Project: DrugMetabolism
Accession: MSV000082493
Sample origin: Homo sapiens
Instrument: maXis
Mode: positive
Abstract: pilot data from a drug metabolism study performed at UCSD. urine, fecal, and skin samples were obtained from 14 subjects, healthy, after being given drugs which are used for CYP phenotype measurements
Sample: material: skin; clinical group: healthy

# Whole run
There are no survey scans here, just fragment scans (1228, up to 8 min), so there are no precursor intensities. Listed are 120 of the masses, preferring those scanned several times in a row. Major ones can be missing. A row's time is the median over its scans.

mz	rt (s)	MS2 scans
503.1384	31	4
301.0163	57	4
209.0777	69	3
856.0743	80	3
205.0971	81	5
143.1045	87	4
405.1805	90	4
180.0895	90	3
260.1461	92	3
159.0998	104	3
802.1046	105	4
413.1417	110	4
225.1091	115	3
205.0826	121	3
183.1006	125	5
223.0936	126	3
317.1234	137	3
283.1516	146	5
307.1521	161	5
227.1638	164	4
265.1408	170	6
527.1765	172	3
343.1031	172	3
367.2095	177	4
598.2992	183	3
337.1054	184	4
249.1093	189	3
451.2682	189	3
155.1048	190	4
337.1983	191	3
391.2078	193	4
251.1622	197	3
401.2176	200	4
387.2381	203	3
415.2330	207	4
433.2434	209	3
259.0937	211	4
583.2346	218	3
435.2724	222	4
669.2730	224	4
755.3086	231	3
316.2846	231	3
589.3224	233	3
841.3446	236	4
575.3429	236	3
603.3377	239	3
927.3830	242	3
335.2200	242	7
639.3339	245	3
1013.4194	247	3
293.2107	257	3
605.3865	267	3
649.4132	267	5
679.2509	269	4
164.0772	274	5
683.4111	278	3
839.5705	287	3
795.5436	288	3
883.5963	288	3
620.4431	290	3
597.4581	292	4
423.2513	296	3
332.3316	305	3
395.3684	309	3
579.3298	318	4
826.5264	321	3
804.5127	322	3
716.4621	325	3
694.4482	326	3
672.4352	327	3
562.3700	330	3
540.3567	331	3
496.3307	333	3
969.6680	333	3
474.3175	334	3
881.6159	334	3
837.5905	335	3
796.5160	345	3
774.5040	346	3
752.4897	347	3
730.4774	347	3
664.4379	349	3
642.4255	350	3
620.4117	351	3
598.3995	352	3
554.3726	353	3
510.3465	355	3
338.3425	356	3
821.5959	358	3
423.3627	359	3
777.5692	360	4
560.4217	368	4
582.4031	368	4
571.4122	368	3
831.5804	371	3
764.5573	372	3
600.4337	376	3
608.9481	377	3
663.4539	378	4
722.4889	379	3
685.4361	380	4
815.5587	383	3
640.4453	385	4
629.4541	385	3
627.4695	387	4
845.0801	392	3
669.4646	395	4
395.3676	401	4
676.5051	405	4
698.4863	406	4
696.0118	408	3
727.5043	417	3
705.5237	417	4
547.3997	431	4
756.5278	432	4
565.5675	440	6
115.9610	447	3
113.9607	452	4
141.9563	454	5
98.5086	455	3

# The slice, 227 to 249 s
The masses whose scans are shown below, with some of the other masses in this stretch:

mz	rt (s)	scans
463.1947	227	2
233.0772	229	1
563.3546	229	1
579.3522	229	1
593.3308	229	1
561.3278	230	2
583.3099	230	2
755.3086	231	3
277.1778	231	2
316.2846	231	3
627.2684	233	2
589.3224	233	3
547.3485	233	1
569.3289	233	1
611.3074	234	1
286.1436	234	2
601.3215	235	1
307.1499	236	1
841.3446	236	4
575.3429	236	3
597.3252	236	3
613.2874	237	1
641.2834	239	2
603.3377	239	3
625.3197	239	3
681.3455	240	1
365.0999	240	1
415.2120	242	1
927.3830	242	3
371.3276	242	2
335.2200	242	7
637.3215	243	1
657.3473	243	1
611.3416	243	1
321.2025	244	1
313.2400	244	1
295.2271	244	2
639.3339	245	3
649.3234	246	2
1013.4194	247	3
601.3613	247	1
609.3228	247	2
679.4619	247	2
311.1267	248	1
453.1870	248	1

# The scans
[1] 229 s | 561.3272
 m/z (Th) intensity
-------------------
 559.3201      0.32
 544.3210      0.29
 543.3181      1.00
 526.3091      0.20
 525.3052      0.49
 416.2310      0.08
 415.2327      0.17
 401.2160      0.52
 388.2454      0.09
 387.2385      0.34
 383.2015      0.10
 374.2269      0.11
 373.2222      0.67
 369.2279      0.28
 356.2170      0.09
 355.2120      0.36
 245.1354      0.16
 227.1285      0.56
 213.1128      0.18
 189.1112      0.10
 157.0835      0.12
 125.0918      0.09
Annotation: Ion formula probably C28H49O11+.
Annotated peaks: 157.0835 C8H13O3+; 189.1112 C9H17O4+; 213.1128 C11H17O4+; 227.1285 C12H19O4+; 245.1354 C12H21O5+; 355.2120 C19H31O6+; 369.2279 C20H33O6+; 373.2222 C19H33O7+; 383.2015 C20H31O7+; 387.2385 C20H35O7+; 401.2160 C20H33O8+; 415.2327 C21H35O8+; 525.3052 C28H45O9+ (2 H2O lost); 543.3181 C28H47O10+ (H2O lost)

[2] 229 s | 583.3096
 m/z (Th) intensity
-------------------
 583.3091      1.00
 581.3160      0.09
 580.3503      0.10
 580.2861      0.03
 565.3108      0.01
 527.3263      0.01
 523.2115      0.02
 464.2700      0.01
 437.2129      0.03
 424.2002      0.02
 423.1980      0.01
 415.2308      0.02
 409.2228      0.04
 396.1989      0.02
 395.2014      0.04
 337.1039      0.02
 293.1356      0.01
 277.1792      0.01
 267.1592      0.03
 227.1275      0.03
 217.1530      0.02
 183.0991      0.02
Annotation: Ion formula probably C28H48NaO11+. Another ion of the same compound would help confirm this.

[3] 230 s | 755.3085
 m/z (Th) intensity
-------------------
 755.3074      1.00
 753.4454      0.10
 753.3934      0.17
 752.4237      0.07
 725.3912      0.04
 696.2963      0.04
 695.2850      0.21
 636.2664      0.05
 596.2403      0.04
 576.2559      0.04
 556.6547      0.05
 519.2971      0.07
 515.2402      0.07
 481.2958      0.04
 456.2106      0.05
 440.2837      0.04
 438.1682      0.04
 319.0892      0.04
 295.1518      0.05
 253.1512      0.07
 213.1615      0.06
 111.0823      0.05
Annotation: Ion formula probably C34H52NaO17+. This scan alone may not settle the call.
Annotated peaks: 515.2402 C23H40NaO11+; 695.2850 C32H48NaO15+ (C2H4O2 lost); 755.3074 C34H52NaO17+ precursor

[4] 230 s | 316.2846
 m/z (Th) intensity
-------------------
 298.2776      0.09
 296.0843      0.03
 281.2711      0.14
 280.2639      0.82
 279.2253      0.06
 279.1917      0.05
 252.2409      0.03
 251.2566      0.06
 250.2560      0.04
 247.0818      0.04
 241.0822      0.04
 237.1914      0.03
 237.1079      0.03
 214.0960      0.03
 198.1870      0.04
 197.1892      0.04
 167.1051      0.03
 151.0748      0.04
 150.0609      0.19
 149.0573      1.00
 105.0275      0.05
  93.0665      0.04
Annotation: Ion formula probably C18H38NO3+. Some main peaks are unassigned, so the spectrum may be mixed.

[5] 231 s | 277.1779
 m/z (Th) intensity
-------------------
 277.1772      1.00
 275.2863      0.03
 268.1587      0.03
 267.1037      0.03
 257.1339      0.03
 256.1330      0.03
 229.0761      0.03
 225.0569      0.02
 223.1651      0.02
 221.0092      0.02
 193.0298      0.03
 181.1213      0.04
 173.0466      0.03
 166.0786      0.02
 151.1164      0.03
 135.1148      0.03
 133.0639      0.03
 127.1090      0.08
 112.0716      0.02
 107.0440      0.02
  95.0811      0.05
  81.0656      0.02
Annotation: Ion formula probably C15H26NaO3+. This scan alone may not settle the call.

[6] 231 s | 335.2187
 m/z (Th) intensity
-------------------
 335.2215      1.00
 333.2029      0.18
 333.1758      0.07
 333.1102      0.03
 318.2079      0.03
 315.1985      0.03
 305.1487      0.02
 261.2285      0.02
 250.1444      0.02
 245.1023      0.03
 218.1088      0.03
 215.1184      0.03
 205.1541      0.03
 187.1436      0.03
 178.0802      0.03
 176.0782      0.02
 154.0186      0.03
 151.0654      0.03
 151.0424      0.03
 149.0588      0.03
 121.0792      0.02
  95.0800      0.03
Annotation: Ion formula probably C18H32NaO4+. This scan alone may not settle the call.

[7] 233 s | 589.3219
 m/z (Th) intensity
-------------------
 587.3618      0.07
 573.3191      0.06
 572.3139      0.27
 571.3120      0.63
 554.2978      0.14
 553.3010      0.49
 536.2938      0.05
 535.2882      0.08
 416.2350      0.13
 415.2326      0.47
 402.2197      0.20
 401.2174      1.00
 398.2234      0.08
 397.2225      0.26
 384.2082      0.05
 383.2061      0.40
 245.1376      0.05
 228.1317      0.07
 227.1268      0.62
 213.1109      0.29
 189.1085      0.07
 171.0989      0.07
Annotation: Ion formula probably C29H49O12+.
Annotated peaks: 213.1109 C11H17O4+; 227.1268 C12H19O4+; 245.1376 C12H21O5+; 383.2061 C20H31O7+; 397.2225 C21H33O7+; 401.2174 C20H33O8+; 415.2326 C21H35O8+; 535.2882 C29H43O9+ (3 H2O lost); 553.3010 C29H45O10+ (2 H2O lost); 571.3120 C29H47O11+ (H2O lost)

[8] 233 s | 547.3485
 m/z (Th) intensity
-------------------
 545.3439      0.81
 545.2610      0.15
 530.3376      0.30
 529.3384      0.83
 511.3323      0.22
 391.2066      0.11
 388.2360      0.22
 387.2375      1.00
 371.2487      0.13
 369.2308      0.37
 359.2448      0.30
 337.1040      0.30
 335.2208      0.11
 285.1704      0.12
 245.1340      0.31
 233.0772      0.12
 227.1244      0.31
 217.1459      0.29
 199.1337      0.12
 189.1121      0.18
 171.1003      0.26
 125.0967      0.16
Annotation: Ion formula probably C28H51O10+.
Annotated peaks: 125.0967 C8H13O+; 171.1003 C9H15O3+; 189.1121 C9H17O4+; 199.1337 C11H19O3+; 227.1244 C12H19O4+; 285.1704 C15H25O5+; 359.2448 C19H35O6+; 387.2375 C20H35O7+; 529.3384 C28H49O9+ (H2O lost)

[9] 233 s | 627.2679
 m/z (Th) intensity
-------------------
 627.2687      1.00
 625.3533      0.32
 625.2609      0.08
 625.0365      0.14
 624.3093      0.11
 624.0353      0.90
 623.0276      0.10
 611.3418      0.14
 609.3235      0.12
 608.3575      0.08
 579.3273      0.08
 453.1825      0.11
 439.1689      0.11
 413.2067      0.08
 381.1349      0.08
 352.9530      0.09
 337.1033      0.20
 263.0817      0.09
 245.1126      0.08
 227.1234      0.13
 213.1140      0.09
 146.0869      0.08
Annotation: Ion formula probably C36H39N2O8+. Another ion of the same compound would help confirm this.

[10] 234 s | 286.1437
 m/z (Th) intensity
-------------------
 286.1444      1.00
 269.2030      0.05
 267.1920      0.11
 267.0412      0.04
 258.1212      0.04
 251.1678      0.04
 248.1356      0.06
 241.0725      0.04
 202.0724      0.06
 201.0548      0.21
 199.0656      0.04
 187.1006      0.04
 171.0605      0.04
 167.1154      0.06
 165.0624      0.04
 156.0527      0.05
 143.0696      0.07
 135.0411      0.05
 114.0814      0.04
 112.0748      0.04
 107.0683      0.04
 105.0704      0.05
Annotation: Likely formula C17H19NO3 ([M+H]+, ion C17H20NO3+).

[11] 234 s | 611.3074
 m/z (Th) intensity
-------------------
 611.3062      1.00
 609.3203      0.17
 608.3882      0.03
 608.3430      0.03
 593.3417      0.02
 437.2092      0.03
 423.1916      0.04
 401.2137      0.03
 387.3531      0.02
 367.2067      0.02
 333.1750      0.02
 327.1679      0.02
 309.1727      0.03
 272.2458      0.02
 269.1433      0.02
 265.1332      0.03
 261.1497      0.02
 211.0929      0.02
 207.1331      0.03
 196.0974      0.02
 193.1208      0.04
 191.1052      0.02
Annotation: Ion formula C29H48NaO12+; adduct and structure open. Another ion of the same compound would help confirm this.

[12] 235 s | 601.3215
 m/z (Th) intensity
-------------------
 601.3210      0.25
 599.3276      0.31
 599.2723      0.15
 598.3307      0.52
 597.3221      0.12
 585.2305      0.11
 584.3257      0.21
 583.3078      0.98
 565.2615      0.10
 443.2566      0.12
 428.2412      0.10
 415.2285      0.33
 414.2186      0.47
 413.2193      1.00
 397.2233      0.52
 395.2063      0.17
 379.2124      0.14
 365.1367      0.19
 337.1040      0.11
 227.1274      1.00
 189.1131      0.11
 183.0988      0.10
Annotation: Mass differences fit H2O to 583.3078.

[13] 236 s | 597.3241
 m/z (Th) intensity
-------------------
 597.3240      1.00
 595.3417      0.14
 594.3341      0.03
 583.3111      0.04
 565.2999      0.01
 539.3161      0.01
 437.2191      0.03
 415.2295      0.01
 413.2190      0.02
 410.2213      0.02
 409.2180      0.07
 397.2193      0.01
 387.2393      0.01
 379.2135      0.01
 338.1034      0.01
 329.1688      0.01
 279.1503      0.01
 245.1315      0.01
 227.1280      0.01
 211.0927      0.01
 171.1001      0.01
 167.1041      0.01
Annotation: Ion formula C29H50NaO11+; adduct and structure open. This scan alone may not settle the call.

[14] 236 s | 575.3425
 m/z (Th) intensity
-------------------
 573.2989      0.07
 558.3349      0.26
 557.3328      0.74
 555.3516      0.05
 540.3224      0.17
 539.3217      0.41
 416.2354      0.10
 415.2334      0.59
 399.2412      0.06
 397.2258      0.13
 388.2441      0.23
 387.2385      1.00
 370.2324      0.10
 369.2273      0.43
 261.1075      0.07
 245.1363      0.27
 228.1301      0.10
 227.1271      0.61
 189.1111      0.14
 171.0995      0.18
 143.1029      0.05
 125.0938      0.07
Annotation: Ion formula probably C29H51O11+.
Annotated peaks: 171.0995 C9H15O3+; 189.1111 C9H17O4+; 227.1271 C12H19O4+; 245.1363 C12H21O5+; 369.2273 C20H33O6+; 387.2385 C20H35O7+; 415.2334 C21H35O8+; 539.3217 C29H47O9+ (2 H2O lost); 557.3328 C29H49O10+ (H2O lost)

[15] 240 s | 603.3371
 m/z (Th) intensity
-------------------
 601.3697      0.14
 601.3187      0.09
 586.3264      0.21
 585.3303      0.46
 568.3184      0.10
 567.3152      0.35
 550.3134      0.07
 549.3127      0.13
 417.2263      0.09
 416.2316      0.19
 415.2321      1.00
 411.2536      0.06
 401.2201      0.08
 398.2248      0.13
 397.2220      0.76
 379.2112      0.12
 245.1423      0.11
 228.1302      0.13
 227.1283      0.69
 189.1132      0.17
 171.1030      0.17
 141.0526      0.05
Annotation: Ion formula probably C30H51O12+.
Annotated peaks: 141.0526 C7H9O3+; 189.1132 C9H17O4+; 227.1283 C12H19O4+; 379.2112 C21H31O6+; 397.2220 C21H33O7+; 411.2536 C19H39O9+; 415.2321 C21H35O8+; 567.3152 C30H47O10+ (2 H2O lost); 585.3303 C30H49O11+ (H2O lost)

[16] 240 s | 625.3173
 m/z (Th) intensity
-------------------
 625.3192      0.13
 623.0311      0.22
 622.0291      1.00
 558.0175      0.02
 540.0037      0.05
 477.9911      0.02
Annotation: Ion formula probably C30H50NaO12+. Another ion of the same compound would help confirm this. Some main peaks are unassigned, so the spectrum may be mixed.

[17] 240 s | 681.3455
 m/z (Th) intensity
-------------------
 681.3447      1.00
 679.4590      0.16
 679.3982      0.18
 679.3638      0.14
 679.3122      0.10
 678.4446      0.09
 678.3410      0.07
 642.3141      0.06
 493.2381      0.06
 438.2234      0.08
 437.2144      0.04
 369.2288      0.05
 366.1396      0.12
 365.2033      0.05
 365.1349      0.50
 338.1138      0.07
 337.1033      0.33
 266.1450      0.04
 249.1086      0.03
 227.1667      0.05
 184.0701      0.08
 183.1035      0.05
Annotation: Ion formula probably C33H54NaO13+. Another ion of the same compound would help confirm this.
Annotated peaks: 365.2033 C22H30NaO3+; 369.2288 C20H33O6+; 681.3447 C33H54NaO13+ precursor

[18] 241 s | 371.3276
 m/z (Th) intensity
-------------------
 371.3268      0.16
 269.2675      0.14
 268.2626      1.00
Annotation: Ion formula probably C21H43N2O3+.
Annotated peaks: 268.2626 C17H34NO+; 371.3268 C21H43N2O3+ precursor

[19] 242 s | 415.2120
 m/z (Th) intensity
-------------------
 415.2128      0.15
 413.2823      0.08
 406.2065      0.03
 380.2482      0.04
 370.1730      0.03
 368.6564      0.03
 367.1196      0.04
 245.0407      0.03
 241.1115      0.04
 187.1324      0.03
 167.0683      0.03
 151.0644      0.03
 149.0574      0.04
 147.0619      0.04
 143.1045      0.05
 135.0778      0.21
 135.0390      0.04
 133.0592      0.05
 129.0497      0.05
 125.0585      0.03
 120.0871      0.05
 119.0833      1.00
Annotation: Ion formula probably C24H31O6+.
Annotated peaks: 119.0833 C9H11+; 143.1045 C8H15O2+; 415.2128 C24H31O6+ precursor
Candidates, with the chance of each: CCc1ccc(C2OC3COC(c4ccc(CC)cc4)OC3C(C(O)CO)O2)cc1 as [M+H]+, p=0.22; Dimethyldibenzylidene sorbitol, Cc1ccc(C2OC3COC(c4ccc(C)c(C)c4)OC3C(C(O)CO)O2)cc1C as [M+H]+, p=0.15; Schizandrin, COc1cc2c(c(OC)c1OC)-c1c(cc(OC)c(OC)c1OC)CC(C)(O)C(C)C2 as [M+H-H2O]+, p=0.05; Cc1ccc(C2OC3COC(c4ccc(C)cc4C)OC3C(C(O)CO)O2)c(C)c1 as [M+H]+, p=0.04; Cc1cccc(C2OC3COC(c4cccc(C)c4C)OC3C(C(O)CO)O2)c1C as [M+H]+, p=0.04; none of these, p=0.50

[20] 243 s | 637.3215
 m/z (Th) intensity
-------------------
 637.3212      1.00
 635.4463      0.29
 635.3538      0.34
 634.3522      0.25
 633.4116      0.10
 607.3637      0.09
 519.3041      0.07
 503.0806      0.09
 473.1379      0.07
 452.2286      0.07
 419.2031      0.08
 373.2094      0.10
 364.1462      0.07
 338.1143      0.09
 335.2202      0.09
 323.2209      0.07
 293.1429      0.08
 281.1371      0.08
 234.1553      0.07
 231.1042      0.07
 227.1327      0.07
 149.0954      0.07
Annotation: Unassigned.

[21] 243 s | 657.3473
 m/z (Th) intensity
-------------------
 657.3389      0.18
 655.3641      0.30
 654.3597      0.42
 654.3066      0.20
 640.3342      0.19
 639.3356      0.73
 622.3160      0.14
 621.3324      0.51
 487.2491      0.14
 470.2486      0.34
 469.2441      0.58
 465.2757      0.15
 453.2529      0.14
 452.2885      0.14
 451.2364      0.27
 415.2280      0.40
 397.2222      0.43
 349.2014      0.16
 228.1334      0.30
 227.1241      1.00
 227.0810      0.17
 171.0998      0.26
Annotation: Mass differences fit H2O to 639.3356. Tentative formulas, best first: C39H49N2O7+ 0.13.

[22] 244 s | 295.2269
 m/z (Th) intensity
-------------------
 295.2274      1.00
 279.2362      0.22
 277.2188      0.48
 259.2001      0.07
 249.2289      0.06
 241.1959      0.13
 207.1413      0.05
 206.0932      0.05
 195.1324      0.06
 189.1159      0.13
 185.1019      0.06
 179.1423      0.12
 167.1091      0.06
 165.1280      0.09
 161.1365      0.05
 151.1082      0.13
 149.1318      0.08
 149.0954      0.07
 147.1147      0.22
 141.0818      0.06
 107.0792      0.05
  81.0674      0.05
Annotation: Ion formula C18H31O3+; adduct and structure open.

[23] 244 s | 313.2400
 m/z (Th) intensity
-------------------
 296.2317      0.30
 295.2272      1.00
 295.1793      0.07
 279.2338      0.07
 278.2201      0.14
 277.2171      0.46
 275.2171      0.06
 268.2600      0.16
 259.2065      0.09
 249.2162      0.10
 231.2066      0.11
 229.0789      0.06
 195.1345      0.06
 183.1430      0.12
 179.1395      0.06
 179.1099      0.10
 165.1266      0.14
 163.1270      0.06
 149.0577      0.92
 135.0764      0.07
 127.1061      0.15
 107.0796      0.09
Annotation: Likely formula C18H32O4 ([M+H]+, ion C18H33O4+).
Annotated peaks: 149.0577 C9H9O2+; 165.1266 C11H17O+; 259.2065 C18H27O+ (3 H2O lost); 277.2171 C18H29O2+ (2 H2O lost); 295.2272 C18H31O3+ (H2O lost)

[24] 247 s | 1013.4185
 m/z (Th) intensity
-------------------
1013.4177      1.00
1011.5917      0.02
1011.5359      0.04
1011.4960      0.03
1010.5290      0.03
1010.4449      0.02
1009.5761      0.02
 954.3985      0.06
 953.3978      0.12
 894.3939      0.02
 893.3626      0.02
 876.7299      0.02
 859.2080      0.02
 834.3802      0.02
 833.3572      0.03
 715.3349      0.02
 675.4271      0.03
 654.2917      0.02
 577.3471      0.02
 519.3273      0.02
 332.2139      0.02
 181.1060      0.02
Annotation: Ion formula probably C46H70NaO23+. This scan alone may not settle the call.
Annotated peaks: 181.1060 C7H17O5+; 1013.4177 C46H70NaO23+ precursor

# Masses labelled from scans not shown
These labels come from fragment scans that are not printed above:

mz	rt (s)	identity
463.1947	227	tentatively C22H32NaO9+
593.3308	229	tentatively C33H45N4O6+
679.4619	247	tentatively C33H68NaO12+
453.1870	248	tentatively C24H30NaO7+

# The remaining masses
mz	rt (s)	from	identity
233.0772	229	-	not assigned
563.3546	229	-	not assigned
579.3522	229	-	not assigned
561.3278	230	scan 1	tentatively C28H49O11+
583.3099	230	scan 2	tentatively C28H48NaO11+
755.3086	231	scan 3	tentatively C34H52NaO17+
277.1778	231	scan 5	tentatively C15H26NaO3+
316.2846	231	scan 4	tentatively C18H38NO3+ (the spectrum may be mixed)
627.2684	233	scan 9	tentatively C36H39N2O8+
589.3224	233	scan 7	tentatively C29H49O12+
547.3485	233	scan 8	tentatively C28H51O10+
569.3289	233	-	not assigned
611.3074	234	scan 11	probably C29H48NaO12+
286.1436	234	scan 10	probably C17H19NO3 [M+H]+
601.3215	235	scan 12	not assigned
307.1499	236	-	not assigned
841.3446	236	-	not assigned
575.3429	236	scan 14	tentatively C29H51O11+
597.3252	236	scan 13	probably C29H50NaO11+
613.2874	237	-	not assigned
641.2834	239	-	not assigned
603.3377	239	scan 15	tentatively C30H51O12+
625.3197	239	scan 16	tentatively C30H50NaO12+ (the spectrum may be mixed)
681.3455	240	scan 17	tentatively C33H54NaO13+
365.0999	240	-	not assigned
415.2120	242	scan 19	tentatively C24H31O6+
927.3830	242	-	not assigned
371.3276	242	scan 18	tentatively C21H43N2O3+
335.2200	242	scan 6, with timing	probably [M+Na]+ of the molecule that gives 313.2400 (C18H32O4)
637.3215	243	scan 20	not assigned
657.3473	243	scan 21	not assigned
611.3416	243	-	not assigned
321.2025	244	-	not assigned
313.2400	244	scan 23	probably C18H32O4 [M+H]+
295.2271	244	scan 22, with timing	probably [M+H-H2O]+ of the molecule that gives 313.2400 (C18H32O4)
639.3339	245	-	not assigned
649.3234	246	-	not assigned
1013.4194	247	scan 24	tentatively C46H70NaO23+
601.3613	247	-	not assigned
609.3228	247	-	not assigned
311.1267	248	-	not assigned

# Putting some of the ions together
- At 244 s, 3 masses probably come from one molecule, C18H32O4: 313.2400 [M+H]+, 335.2200 [M+Na]+ and 295.2271 [M+H-H2O]+.